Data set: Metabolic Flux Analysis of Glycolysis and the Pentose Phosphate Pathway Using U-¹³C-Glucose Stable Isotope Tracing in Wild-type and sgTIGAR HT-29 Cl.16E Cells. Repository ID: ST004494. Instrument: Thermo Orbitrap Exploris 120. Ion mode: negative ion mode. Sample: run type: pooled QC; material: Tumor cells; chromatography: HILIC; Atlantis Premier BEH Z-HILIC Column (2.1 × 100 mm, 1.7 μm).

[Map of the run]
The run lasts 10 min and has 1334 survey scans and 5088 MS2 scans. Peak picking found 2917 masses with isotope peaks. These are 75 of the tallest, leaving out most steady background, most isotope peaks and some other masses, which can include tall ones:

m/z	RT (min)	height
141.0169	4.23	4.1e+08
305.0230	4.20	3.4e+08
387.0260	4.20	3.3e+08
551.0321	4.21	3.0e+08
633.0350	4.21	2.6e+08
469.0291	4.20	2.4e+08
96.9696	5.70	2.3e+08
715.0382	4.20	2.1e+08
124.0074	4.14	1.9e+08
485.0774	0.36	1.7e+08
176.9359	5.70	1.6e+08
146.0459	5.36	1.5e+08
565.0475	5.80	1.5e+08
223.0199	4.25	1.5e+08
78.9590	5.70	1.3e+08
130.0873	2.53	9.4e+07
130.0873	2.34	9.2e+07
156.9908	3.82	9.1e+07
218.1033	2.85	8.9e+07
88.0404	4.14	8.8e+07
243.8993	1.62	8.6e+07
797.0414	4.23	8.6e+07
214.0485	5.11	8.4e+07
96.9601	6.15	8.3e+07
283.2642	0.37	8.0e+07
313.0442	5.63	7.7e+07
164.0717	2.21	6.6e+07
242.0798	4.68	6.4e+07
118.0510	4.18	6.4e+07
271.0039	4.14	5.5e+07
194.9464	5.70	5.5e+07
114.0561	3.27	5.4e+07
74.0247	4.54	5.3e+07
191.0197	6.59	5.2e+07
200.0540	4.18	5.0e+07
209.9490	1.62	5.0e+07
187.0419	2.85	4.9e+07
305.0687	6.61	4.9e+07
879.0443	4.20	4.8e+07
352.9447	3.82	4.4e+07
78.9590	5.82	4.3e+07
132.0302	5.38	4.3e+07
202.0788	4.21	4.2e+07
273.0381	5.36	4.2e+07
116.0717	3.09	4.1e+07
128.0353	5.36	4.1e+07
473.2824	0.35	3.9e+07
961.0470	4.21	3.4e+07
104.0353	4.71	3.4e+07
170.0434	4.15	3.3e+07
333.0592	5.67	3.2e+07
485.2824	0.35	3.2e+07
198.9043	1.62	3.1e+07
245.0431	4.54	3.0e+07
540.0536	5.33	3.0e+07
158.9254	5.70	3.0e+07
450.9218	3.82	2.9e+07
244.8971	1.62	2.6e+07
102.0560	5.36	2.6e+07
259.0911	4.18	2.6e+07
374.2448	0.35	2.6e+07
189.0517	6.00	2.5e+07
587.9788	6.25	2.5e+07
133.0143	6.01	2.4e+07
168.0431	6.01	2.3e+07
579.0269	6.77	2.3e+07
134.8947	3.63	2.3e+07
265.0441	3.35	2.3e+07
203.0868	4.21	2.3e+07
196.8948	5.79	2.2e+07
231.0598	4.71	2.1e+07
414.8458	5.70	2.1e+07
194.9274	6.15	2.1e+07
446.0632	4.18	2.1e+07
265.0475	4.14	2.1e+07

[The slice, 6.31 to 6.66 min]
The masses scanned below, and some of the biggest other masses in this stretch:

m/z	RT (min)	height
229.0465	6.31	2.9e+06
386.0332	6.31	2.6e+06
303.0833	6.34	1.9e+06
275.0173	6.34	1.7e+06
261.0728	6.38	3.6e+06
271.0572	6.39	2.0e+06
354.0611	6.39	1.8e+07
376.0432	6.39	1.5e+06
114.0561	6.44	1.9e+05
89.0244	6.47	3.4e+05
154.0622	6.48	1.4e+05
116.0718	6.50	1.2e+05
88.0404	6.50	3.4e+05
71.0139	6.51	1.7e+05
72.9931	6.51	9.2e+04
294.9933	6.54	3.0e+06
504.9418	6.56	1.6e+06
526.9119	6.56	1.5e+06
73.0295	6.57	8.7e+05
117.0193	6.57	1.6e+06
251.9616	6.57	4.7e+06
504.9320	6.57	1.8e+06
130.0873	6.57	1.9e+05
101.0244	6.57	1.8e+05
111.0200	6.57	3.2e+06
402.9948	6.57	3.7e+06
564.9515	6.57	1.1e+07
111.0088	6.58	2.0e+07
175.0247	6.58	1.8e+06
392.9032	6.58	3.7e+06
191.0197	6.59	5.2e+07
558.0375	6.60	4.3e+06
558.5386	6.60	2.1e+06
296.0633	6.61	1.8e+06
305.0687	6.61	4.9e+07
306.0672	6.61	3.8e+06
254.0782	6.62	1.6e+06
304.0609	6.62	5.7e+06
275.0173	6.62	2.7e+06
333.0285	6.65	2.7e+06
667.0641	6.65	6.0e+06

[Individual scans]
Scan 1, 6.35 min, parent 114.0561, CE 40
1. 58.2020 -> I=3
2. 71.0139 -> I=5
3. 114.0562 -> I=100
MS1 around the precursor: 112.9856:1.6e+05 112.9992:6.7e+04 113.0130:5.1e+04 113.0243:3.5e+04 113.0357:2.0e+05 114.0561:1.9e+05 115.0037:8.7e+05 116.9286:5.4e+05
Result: Composition C5H8NO2-; not identified further. A better scan would help confirm this. (p = 0.98).
Fragment ions: m/z 114.0562 precursor; m/z 71.0139 C3H3O2- loss of C2H5N

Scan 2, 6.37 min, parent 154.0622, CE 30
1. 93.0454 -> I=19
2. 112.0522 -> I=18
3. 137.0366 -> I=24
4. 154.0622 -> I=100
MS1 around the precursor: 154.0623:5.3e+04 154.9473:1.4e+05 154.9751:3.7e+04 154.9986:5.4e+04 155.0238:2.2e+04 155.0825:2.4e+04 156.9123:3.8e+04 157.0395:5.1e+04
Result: Composition C6H8N3O2-; not identified further. (p = 1.00). Class: Carboxylic acids and derivatives.
Fragment ions: m/z 154.0622 precursor; m/z 137.0366 C6H5N2O2- loss of NH3; m/z 112.0522 C4H6N3O- loss of C2H2O; m/z 93.0454 C5H5N2- loss of CH3NO2

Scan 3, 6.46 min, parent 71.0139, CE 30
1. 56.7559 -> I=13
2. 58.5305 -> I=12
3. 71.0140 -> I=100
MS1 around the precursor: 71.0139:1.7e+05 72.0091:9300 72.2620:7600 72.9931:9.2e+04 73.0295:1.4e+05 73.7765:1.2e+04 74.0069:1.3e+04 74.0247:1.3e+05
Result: Composition C3H3O2-; not identified further. This ion alone may not settle the call.

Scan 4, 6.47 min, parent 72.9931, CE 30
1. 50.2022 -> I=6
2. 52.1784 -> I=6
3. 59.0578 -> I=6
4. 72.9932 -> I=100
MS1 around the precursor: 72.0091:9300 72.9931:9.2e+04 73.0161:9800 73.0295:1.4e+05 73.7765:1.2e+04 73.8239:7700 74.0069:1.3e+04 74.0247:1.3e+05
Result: Composition C2HO3-; not identified further. This ion alone may not settle the call. The spectrum may be mixed.

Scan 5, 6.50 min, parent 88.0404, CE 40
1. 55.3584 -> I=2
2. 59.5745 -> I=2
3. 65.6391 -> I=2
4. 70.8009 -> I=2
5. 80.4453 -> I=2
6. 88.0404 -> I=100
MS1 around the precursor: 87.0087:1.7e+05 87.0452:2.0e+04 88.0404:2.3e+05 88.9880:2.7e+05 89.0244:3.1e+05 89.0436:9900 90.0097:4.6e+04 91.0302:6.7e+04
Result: Best ion formula, uncertain: C3H6NO2-. Possibly formed in the source.

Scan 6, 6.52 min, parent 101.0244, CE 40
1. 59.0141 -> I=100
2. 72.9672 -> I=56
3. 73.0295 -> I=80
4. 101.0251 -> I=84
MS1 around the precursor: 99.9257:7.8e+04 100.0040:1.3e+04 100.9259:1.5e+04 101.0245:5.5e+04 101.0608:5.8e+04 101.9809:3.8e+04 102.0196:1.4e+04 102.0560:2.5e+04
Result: Composition C4H5O3-; not identified further. (p = 0.99).
Fragment ions: m/z 101.0251 precursor; m/z 73.0295 C3H5O2- loss of CO; m/z 59.0141 C2H3O2- loss of C2H2O

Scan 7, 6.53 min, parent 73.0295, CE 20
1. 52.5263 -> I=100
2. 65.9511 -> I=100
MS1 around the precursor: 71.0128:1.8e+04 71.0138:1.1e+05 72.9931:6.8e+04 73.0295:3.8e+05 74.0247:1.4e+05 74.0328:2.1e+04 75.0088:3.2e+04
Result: Composition C3H5O2-; not identified further. Possibly formed in the source. Some main peaks are unassigned, so the spectrum may be mixed.

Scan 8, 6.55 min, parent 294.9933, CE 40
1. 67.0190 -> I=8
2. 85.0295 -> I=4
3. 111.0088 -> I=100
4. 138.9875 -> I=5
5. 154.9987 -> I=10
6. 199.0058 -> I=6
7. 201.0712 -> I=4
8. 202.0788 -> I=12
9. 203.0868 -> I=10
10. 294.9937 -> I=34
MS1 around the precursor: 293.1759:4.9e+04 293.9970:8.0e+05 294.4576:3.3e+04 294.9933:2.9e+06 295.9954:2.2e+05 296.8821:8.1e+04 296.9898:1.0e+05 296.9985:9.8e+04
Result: By mass alone: 111.0088 C5H3O3-, 67.0190 C4H3O-.

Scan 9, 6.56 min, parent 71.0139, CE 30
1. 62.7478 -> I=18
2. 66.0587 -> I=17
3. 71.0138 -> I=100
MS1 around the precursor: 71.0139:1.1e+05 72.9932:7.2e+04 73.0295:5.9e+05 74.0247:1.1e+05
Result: Composition C3H3O2-; not identified further. A better scan would help confirm this.

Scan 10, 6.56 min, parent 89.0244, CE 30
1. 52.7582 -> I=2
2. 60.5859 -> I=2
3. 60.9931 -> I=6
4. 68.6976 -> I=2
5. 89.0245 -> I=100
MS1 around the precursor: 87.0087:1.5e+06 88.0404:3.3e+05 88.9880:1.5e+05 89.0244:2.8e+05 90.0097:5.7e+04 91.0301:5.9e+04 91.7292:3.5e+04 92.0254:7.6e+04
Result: Composition C3H5O3-; not identified further. A better scan would help confirm this.

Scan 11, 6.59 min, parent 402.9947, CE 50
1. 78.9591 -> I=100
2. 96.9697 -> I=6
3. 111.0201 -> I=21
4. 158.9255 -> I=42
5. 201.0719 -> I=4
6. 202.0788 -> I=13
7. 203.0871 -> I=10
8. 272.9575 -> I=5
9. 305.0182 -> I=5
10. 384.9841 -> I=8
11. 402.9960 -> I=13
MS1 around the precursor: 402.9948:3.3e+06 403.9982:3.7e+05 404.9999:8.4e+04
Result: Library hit: Uridine 5'-diphosphate; C9H14N2O12P2; [M-H]-; O=c1ccn(C2OC(COP(=O)(O)OP(=O)(O)O)C(O)C2O)c(=O)[nH]1.
Fragment ions: m/z 402.9960 precursor; m/z 384.9841 C9H11N2O11P2- loss of H2O; m/z 305.0182 C9H10N2O8P- loss of H3PO4; m/z 272.9575 C5H7O9P2- loss of C4H6N2O3; m/z 111.0201 C4H3N2O2-; m/z 96.9697 H2O4P- dihydrogen phosphate; m/z 78.9591 O3P- metaphosphate

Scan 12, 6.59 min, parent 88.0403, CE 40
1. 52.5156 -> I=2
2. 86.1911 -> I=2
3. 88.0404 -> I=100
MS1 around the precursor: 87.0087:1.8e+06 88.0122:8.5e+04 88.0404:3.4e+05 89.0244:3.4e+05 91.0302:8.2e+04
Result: Best ion formula, uncertain: C3H6NO2-. Possibly formed in the source.

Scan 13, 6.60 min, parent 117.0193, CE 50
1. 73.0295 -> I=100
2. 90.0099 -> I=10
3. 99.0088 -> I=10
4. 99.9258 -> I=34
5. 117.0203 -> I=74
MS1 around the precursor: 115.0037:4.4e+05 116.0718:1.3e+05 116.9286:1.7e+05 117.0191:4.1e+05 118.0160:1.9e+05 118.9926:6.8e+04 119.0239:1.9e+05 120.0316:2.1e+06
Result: Composition C4H5O4-; not identified further. (p = 1.00).
Fragment ions: m/z 117.0203 precursor; m/z 99.0088 C4H3O3- loss of H2O; m/z 73.0295 C3H5O2- loss of CO2

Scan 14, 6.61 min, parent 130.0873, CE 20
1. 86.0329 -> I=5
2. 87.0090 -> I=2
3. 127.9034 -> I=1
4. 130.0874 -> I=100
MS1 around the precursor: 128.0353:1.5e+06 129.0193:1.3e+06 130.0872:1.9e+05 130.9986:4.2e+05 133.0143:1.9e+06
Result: Composition C6H12NO2-; not identified further.

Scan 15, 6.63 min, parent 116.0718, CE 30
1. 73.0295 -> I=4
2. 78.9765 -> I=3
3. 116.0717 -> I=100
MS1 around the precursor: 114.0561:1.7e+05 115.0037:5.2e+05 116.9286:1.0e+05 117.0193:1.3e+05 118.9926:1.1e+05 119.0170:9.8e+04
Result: C5H10NO2-; most likely C5H11NO2 as [M-H]-. No structure assigned. A better scan would help confirm this. (p = 0.74).
Fragment ions: m/z 116.0717 precursor; m/z 73.0295 C3H5O2- loss of C2H5N

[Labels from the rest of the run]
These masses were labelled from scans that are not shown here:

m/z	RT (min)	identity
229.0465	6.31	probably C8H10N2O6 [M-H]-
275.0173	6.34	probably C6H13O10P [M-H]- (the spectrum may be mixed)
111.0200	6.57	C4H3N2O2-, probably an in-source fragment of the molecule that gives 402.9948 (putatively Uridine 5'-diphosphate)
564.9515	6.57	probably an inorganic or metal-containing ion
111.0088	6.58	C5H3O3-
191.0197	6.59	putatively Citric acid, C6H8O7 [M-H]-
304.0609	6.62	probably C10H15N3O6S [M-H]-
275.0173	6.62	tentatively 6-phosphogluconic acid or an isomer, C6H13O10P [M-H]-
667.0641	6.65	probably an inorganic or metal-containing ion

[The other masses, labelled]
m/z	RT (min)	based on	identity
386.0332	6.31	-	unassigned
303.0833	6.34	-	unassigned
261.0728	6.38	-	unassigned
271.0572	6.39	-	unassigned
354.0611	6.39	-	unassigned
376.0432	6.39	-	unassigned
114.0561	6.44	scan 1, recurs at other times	probably C5H8NO2- (perhaps background, or a peak's tail)
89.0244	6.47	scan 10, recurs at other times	probably C3H5O3- (perhaps background, or a peak's tail)
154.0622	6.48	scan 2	C6H8N3O2-
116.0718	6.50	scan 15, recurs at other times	probably C5H11NO2 [M-H]- (perhaps background, or a peak's tail)
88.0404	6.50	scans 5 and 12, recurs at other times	tentatively C3H6NO2- (perhaps background, or a peak's tail)
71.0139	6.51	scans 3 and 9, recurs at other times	probably C3H3O2- (perhaps background, or a peak's tail)
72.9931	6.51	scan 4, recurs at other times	probably C2HO3- (the spectrum may be mixed) (perhaps background, or a peak's tail)
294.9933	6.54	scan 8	unassigned
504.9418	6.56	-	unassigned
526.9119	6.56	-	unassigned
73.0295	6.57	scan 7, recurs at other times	probably C3H5O2- (the spectrum may be mixed) (perhaps background, or a peak's tail)
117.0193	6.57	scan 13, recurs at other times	C4H5O4- (perhaps background, or a peak's tail)
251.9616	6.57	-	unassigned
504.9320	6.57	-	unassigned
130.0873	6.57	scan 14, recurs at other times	probably C6H12NO2- (perhaps background, or a peak's tail)
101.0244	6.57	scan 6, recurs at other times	C4H5O3- (perhaps background, or a peak's tail)
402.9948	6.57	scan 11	putatively Uridine 5'-diphosphate, C9H14N2O12P2 [M-H]-
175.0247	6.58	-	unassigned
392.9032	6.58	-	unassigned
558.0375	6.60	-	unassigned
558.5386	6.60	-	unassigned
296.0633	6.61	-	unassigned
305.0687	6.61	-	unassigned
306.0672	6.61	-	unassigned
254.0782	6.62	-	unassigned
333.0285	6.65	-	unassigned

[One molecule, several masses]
- At 6.57 min, 2 masses probably come from one molecule, putatively Uridine 5'-diphosphate (C9H14N2O12P2): 402.9948 [M-H]- and 111.0200 fragment.